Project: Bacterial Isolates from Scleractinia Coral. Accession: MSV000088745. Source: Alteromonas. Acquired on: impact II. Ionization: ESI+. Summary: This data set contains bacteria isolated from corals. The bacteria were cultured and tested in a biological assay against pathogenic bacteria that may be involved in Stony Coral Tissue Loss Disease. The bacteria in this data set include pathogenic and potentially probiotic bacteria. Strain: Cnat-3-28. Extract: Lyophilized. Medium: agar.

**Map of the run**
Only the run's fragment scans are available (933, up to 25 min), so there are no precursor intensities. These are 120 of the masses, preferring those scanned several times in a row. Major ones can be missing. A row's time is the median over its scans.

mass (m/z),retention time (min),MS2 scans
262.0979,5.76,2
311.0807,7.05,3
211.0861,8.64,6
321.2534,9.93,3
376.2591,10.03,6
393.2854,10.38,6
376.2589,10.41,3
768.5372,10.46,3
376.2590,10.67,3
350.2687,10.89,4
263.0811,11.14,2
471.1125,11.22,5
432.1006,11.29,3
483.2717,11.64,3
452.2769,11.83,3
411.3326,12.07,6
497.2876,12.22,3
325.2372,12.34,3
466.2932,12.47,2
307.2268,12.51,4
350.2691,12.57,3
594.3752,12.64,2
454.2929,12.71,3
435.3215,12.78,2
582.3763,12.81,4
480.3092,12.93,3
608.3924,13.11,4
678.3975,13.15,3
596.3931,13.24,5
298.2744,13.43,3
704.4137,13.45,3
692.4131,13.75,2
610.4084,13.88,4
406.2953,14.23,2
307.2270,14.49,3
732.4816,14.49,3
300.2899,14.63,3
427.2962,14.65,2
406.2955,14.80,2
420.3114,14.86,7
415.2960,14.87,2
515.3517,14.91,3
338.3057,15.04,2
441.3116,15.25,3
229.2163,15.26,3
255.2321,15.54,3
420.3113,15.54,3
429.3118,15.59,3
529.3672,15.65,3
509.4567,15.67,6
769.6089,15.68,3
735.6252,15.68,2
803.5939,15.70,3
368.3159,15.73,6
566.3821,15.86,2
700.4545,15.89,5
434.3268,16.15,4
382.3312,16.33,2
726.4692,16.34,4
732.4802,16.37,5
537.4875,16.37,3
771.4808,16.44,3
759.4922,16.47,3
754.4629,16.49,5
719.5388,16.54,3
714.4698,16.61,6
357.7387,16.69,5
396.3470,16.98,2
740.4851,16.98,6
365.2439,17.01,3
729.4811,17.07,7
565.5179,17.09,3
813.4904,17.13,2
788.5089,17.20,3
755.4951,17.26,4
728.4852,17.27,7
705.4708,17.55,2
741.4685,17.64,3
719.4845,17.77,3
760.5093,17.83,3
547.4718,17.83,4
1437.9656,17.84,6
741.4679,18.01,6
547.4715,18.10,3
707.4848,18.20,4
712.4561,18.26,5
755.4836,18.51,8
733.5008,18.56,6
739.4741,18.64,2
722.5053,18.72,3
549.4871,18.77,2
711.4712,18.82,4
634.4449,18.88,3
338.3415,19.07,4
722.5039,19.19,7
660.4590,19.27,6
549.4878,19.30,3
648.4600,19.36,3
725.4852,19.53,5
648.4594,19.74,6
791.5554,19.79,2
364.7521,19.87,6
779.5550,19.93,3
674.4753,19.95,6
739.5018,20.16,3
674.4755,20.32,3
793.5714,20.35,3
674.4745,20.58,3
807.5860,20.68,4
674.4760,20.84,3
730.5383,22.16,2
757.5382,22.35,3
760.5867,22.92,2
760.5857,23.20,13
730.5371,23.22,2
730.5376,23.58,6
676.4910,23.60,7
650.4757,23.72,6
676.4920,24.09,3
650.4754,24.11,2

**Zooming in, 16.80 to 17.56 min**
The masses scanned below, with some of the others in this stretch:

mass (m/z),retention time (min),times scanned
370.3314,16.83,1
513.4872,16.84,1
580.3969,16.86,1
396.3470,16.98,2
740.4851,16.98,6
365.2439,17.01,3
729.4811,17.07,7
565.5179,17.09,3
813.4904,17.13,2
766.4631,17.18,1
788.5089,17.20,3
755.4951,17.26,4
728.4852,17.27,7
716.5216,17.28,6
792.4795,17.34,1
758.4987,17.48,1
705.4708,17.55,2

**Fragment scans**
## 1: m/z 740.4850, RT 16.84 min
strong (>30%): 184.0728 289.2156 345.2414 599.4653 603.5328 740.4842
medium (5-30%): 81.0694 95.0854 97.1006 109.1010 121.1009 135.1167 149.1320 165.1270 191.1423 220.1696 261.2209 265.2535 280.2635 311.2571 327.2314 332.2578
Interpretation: Ion formula probably C40H71NO9P+. (p = 0.61).
Peaks: 740.4842: C40H71NO9P+ (precursor) | 603.5328: C39H71O4+ | 599.4653: C38H63O5+ | 345.2414: C22H33O3+ | 332.2578: C21H34NO2+ | 327.2314: C22H31O2+ | 311.2571: C19H35O3+ | 289.2156: C19H29O2+ | 280.2635: C18H34NO+ | 265.2535: C18H33O+ | 261.2209: C18H29O+ | 220.1696: C14H22NO+ | 191.1423: C13H19O+ | 184.0728: C5H15NO4P+ | 165.1270: C11H17O+ | 149.1320: C11H17+ | 109.1010: C8H13+ | 97.1006: C7H13+ | 95.0854: C7H11+ | 81.0694: C6H9+

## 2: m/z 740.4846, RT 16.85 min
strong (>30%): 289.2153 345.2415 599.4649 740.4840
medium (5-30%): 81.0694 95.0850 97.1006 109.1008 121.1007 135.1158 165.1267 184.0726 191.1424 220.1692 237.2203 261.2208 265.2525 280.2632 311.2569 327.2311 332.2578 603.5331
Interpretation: Ion formula probably C40H71NO9P+. (p = 0.61).
Peaks: 740.4840: C40H71NO9P+ (precursor) | 603.5331: C39H71O4+ | 345.2415: C22H33O3+ | 332.2578: C21H34NO2+ | 311.2569: C19H35O3+ | 289.2153: C19H29O2+ | 280.2632: C18H34NO+ | 265.2525: C18H33O+ | 261.2208: C18H29O+ | 237.2203: C16H29O+ | 220.1692: C14H22NO+ | 191.1424: C13H19O+ | 184.0726: C5H15NO4P+ | 165.1267: C11H17O+ | 109.1008: C8H13+ | 97.1006: C7H13+ | 95.0850: C7H11+ | 81.0694: C6H9+

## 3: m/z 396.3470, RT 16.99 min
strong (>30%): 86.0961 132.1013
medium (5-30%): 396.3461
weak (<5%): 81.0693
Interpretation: C24H46NO3+; most likely C24H45NO3 as [M+H]+. No structure assigned. (p = 0.99).
Peaks: 396.3461: C24H46NO3+ (precursor) | 132.1013: C6H14NO2+ | 86.0961: C5H12N+ | 81.0693: C6H9+

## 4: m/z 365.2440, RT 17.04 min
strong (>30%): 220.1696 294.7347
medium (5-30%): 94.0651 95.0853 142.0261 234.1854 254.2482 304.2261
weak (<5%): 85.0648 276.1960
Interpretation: By mass alone: 95.0853 C7H11+, 94.0651 C6H8N+. No formula scored well. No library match.

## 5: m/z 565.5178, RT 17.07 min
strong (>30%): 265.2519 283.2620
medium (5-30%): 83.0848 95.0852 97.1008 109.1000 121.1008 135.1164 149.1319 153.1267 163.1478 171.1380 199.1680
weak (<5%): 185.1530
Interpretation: Composition C36H69O4+; not identified further. (p = 1.00).
Peaks: 283.2620: C18H35O2+ | 265.2519: C18H33O+ | 199.1680: C12H23O2+ | 185.1530: C11H21O2+ | 171.1380: C10H19O2+ | 163.1478: C12H19+ | 153.1267: C10H17O+ | 149.1319: C11H17+ | 97.1008: C7H13+ | 95.0852: C7H11+ | 83.0848: C6H11+

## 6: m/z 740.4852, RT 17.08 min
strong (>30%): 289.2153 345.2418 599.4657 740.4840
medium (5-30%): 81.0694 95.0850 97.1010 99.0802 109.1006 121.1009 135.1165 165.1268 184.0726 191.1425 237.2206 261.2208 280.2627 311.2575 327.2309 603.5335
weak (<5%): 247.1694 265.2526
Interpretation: Ion formula probably C40H71NO9P+. (p = 0.61).
Peaks: 740.4840: C40H71NO9P+ (precursor) | 603.5335: C39H71O4+ | 599.4657: C38H63O5+ | 345.2418: C22H33O3+ | 311.2575: C19H35O3+ | 289.2153: C19H29O2+ | 280.2627: C18H34NO+ | 265.2526: C18H33O+ | 261.2208: C18H29O+ | 247.1694: C16H23O2+ | 237.2206: C16H29O+ | 191.1425: C13H19O+ | 184.0726: C5H15NO4P+ | 165.1268: C11H17O+ | 109.1006: C8H13+ | 99.0802: C6H11O+ | 97.1010: C7H13+ | 95.0850: C7H11+ | 81.0694: C6H9+

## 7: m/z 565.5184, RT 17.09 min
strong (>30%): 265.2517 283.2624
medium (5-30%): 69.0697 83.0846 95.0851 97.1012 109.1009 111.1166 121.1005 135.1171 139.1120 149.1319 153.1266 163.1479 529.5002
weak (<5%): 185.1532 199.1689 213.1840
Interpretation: Composition C36H69O4+; not identified further. (p = 1.00).
Peaks: 529.5002: C36H65O2+ (2 H2O lost) | 283.2624: C18H35O2+ | 265.2517: C18H33O+ | 213.1840: C13H25O2+ | 199.1689: C12H23O2+ | 185.1532: C11H21O2+ | 163.1479: C12H19+ | 153.1266: C10H17O+ | 149.1319: C11H17+ | 139.1120: C9H15O+ | 111.1166: C8H15+ | 109.1009: C8H13+ | 97.1012: C7H13+ | 95.0851: C7H11+ | 83.0846: C6H11+ | 69.0697: C5H9+

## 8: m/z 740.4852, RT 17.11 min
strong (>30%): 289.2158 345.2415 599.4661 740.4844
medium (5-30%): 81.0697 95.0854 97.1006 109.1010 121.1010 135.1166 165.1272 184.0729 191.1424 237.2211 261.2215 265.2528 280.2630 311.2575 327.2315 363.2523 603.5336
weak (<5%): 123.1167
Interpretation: Ion formula probably C40H71NO9P+. (p = 0.61).
Peaks: 740.4844: C40H71NO9P+ (precursor) | 603.5336: C39H71O4+ | 599.4661: C38H63O5+ | 363.2523: C22H35O4+ | 345.2415: C22H33O3+ | 327.2315: C22H31O2+ | 311.2575: C19H35O3+ | 289.2158: C19H29O2+ | 280.2630: C18H34NO+ | 265.2528: C18H33O+ | 261.2215: C18H29O+ | 237.2211: C16H29O+ | 191.1424: C13H19O+ | 184.0729: C5H15NO4P+ | 165.1272: C11H17O+ | 123.1167: C9H15+ | 109.1010: C8H13+ | 97.1006: C7H13+ | 95.0854: C7H11+ | 81.0697: C6H9+

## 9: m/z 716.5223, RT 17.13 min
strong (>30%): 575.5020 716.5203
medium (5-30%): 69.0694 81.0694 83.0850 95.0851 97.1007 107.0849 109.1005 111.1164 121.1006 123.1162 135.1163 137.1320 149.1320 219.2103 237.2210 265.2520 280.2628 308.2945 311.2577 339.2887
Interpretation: [M+H]+ of PE 34:2, C39H74NO8P (rule-based lipid annotation).
Peaks: 716.5203: C39H75NO8P+ (precursor) | 575.5020: C37H67O4+ | 339.2887: C21H39O3+ | 311.2577: C19H35O3+ | 308.2945: C20H38NO+ | 280.2628: C18H34NO+ | 265.2520: C18H33O+ | 237.2210: C16H29O+ | 219.2103: C16H27+ | 149.1320: C11H17+ | 137.1320: C10H17+ | 123.1162: C9H15+ | 111.1164: C8H15+ | 109.1005: C8H13+ | 107.0849: C8H11+ | 97.1007: C7H13+ | 95.0851: C7H11+ | 83.0850: C6H11+ | 81.0694: C6H9+ | 69.0694: C5H9+

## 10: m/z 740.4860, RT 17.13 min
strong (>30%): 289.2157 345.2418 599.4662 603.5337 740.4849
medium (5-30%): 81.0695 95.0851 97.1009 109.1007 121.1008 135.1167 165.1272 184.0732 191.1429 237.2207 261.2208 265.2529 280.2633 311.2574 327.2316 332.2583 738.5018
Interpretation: Ion formula probably C40H71NO9P+. (p = 0.61).
Peaks: 740.4849: C40H71NO9P+ (precursor) | 603.5337: C39H71O4+ | 599.4662: C38H63O5+ | 345.2418: C22H33O3+ | 332.2583: C21H34NO2+ | 327.2316: C22H31O2+ | 311.2574: C19H35O3+ | 289.2157: C19H29O2+ | 280.2633: C18H34NO+ | 265.2529: C18H33O+ | 261.2208: C18H29O+ | 237.2207: C16H29O+ | 191.1429: C13H19O+ | 184.0732: C5H15NO4P+ | 165.1272: C11H17O+ | 109.1007: C8H13+ | 97.1009: C7H13+ | 95.0851: C7H11+ | 81.0695: C6H9+

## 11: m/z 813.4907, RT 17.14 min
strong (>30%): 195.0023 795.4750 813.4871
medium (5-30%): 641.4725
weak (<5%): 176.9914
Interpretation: Ion formula probably C41H75NaO12P+.
Peaks: 813.4871: C41H75NaO12P+ (precursor) | 795.4750: C41H73NaO11P+ (H2O lost) | 195.0023: C3H9NaO6P+ | 176.9914: C3H7NaO5P+

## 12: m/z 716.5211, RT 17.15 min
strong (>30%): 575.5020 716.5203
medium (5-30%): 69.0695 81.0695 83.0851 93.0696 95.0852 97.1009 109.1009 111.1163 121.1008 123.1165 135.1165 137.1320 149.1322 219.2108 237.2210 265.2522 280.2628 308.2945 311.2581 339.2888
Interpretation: [M+H]+ of PE 34:2, C39H74NO8P (rule-based lipid annotation).
Peaks: 716.5203: C39H75NO8P+ (precursor) | 575.5020: C37H67O4+ | 339.2888: C21H39O3+ | 311.2581: C19H35O3+ | 308.2945: C20H38NO+ | 280.2628: C18H34NO+ | 265.2522: C18H33O+ | 237.2210: C16H29O+ | 219.2108: C16H27+ | 149.1322: C11H17+ | 137.1320: C10H17+ | 123.1165: C9H15+ | 111.1163: C8H15+ | 109.1009: C8H13+ | 97.1009: C7H13+ | 95.0852: C7H11+ | 93.0696: C7H9+ | 83.0851: C6H11+ | 81.0695: C6H9+ | 69.0695: C5H9+

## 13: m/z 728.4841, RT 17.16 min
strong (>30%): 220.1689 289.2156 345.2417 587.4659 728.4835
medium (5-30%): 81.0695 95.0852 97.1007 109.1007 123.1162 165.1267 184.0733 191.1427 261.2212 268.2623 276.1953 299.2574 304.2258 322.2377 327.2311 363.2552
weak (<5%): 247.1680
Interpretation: Losses from the precursor: C2H8NO4P to 587.4659. By mass alone: 123.1162 C9H15+, 109.1007 C8H13+, 97.1007 C7H13+, 95.0852 C7H11+, 81.0695 C6H9+. Formula candidates: C39H71NO9P+, score 0.19. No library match.

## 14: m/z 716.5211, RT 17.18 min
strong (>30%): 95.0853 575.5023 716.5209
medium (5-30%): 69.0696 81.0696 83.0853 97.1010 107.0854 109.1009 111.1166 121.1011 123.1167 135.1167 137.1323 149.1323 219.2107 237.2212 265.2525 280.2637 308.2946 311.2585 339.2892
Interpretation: [M+H]+ of PE 34:2, C39H74NO8P (rule-based lipid annotation).
Peaks: 716.5209: C39H75NO8P+ (precursor) | 575.5023: C37H67O4+ | 339.2892: C21H39O3+ | 311.2585: C19H35O3+ | 308.2946: C20H38NO+ | 280.2637: C18H34NO+ | 265.2525: C18H33O+ | 237.2212: C16H29O+ | 219.2107: C16H27+ | 149.1323: C11H17+ | 137.1323: C10H17+ | 123.1167: C9H15+ | 111.1166: C8H15+ | 109.1009: C8H13+ | 107.0854: C8H11+ | 97.1010: C7H13+ | 95.0853: C7H11+ | 83.0853: C6H11+ | 81.0696: C6H9+ | 69.0696: C5H9+

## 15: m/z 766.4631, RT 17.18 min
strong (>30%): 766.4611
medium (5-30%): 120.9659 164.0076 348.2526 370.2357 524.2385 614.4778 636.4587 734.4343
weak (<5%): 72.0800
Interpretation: Losses from the precursor: CH4O to 734.4343. By mass alone: 72.0800 C4H10N+. No formula scored well. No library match.

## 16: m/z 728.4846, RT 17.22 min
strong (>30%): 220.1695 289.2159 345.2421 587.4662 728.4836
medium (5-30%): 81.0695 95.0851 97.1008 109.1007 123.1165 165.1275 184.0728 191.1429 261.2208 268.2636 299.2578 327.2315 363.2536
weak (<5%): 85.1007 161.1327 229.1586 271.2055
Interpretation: Losses from the precursor: C2H8NO4P to 587.4662. By mass alone: 123.1165 C9H15+, 109.1007 C8H13+, 97.1008 C7H13+, 95.0851 C7H11+, 81.0695 C6H9+. Formula candidates: C39H71NO9P+, score 0.23. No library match.

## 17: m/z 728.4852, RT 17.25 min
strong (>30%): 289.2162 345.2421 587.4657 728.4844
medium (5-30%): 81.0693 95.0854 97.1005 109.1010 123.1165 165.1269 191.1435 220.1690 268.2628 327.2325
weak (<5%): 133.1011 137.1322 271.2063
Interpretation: Losses from the precursor: C2H8NO4P to 587.4657. By mass alone: 123.1165 C9H15+, 109.1010 C8H13+, 97.1005 C7H13+, 95.0854 C7H11+, 81.0693 C6H9+. Formula candidates: C39H71NO9P+, score 0.31. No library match.

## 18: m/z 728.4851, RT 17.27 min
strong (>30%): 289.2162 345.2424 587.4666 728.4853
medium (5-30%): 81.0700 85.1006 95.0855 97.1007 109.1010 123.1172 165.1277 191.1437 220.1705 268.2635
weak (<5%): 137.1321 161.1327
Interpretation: Losses from the precursor: C2H8NO4P to 587.4666. By mass alone: 165.1277 C11H17O+, 123.1172 C9H15+, 109.1010 C8H13+, 97.1007 C7H13+, 95.0855 C7H11+, 85.1006 C6H13+, 81.0700 C6H9+. Formula candidates: C39H71NO9P+, score 0.32. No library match.

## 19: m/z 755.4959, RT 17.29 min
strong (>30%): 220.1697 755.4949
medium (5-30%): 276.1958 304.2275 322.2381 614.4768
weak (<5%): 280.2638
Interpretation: Formula candidates: C40H72N2O9P+, score 0.09. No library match.

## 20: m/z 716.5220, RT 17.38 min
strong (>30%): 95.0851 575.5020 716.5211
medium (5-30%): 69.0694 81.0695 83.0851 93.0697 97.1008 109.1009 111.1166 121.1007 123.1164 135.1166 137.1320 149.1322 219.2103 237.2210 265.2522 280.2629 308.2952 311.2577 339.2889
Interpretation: Lipid: PE 34:2 (C39H74NO8P, [M+H]+).
Peaks: 716.5211: C39H75NO8P+ (precursor) | 575.5020: C37H67O4+ | 339.2889: C21H39O3+ | 311.2577: C19H35O3+ | 308.2952: C20H38NO+ | 280.2629: C18H34NO+ | 265.2522: C18H33O+ | 237.2210: C16H29O+ | 219.2103: C16H27+ | 149.1322: C11H17+ | 137.1320: C10H17+ | 123.1164: C9H15+ | 111.1166: C8H15+ | 109.1009: C8H13+ | 97.1008: C7H13+ | 95.0851: C7H11+ | 93.0697: C7H9+ | 83.0851: C6H11+ | 81.0695: C6H9+ | 69.0694: C5H9+

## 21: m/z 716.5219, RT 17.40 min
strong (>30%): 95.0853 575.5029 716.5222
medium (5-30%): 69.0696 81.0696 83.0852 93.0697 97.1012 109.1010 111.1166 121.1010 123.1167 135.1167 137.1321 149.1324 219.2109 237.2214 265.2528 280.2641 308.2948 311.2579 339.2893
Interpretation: Lipid: PE 34:2 (C39H74NO8P, [M+H]+).
Peaks: 716.5222: C39H75NO8P+ (precursor) | 575.5029: C37H67O4+ | 339.2893: C21H39O3+ | 311.2579: C19H35O3+ | 308.2948: C20H38NO+ | 280.2641: C18H34NO+ | 265.2528: C18H33O+ | 237.2214: C16H29O+ | 219.2109: C16H27+ | 149.1324: C11H17+ | 137.1321: C10H17+ | 123.1167: C9H15+ | 111.1166: C8H15+ | 109.1010: C8H13+ | 97.1012: C7H13+ | 95.0853: C7H11+ | 93.0697: C7H9+ | 83.0852: C6H11+ | 81.0696: C6H9+ | 69.0696: C5H9+

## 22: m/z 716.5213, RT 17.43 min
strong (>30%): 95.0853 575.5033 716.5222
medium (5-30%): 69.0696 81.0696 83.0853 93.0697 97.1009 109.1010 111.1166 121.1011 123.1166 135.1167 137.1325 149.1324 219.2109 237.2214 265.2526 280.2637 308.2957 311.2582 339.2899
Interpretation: phosphatidylethanolamine; PE 34:2; C39H74NO8P; [M+H]+.
Peaks: 716.5222: C39H75NO8P+ (precursor) | 575.5033: C37H67O4+ | 339.2899: C21H39O3+ | 311.2582: C19H35O3+ | 308.2957: C20H38NO+ | 280.2637: C18H34NO+ | 265.2526: C18H33O+ | 237.2214: C16H29O+ | 219.2109: C16H27+ | 149.1324: C11H17+ | 137.1325: C10H17+ | 123.1166: C9H15+ | 111.1166: C8H15+ | 109.1010: C8H13+ | 97.1009: C7H13+ | 95.0853: C7H11+ | 93.0697: C7H9+ | 83.0853: C6H11+ | 81.0696: C6H9+ | 69.0696: C5H9+

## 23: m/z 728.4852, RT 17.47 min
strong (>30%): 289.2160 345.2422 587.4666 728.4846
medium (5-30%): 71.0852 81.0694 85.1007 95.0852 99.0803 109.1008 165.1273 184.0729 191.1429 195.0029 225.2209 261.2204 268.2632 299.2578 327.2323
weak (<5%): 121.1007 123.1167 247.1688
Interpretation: Losses from the precursor: C2H8NO4P to 587.4666. By mass alone: 109.1008 C8H13+, 95.0852 C7H11+, 85.1007 C6H13+, 81.0694 C6H9+, 71.0852 C5H11+. No formula scored well. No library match. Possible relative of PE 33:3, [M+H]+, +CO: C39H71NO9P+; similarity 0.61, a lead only.

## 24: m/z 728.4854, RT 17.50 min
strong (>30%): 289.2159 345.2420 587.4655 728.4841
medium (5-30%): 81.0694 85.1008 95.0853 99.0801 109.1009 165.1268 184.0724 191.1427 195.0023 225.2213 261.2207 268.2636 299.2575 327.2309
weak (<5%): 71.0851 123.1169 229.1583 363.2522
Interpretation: Losses from the precursor: C2H8NO4P to 587.4655. By mass alone: 109.1009 C8H13+, 95.0853 C7H11+, 85.1008 C6H13+, 81.0694 C6H9+. No formula scored well. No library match.

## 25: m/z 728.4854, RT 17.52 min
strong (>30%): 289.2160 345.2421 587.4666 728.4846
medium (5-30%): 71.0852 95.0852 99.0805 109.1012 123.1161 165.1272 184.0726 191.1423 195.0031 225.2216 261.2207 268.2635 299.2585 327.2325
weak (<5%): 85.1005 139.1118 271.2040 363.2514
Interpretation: Losses from the precursor: C2H8NO4P to 587.4666. By mass alone: 123.1161 C9H15+, 109.1012 C8H13+, 95.0852 C7H11+, 71.0852 C5H11+. No formula scored well. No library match.

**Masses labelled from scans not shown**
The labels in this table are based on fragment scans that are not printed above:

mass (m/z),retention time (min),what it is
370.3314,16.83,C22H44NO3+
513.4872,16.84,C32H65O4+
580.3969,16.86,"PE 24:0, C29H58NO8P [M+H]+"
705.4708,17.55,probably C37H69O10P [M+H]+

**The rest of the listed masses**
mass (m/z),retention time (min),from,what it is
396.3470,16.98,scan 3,probably C24H45NO3 [M+H]+
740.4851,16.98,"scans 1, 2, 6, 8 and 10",tentatively C40H71NO9P+
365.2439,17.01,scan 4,unassigned
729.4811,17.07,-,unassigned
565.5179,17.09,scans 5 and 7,C36H69O4+
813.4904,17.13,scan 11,tentatively C41H75NaO12P+
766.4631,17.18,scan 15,unassigned
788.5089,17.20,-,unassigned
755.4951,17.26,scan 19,unassigned
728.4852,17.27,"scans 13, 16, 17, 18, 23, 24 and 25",unassigned
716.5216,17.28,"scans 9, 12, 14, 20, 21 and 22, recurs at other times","PE 34:2, C39H74NO8P [M+H]+ (perhaps background, or a peak's tail)"
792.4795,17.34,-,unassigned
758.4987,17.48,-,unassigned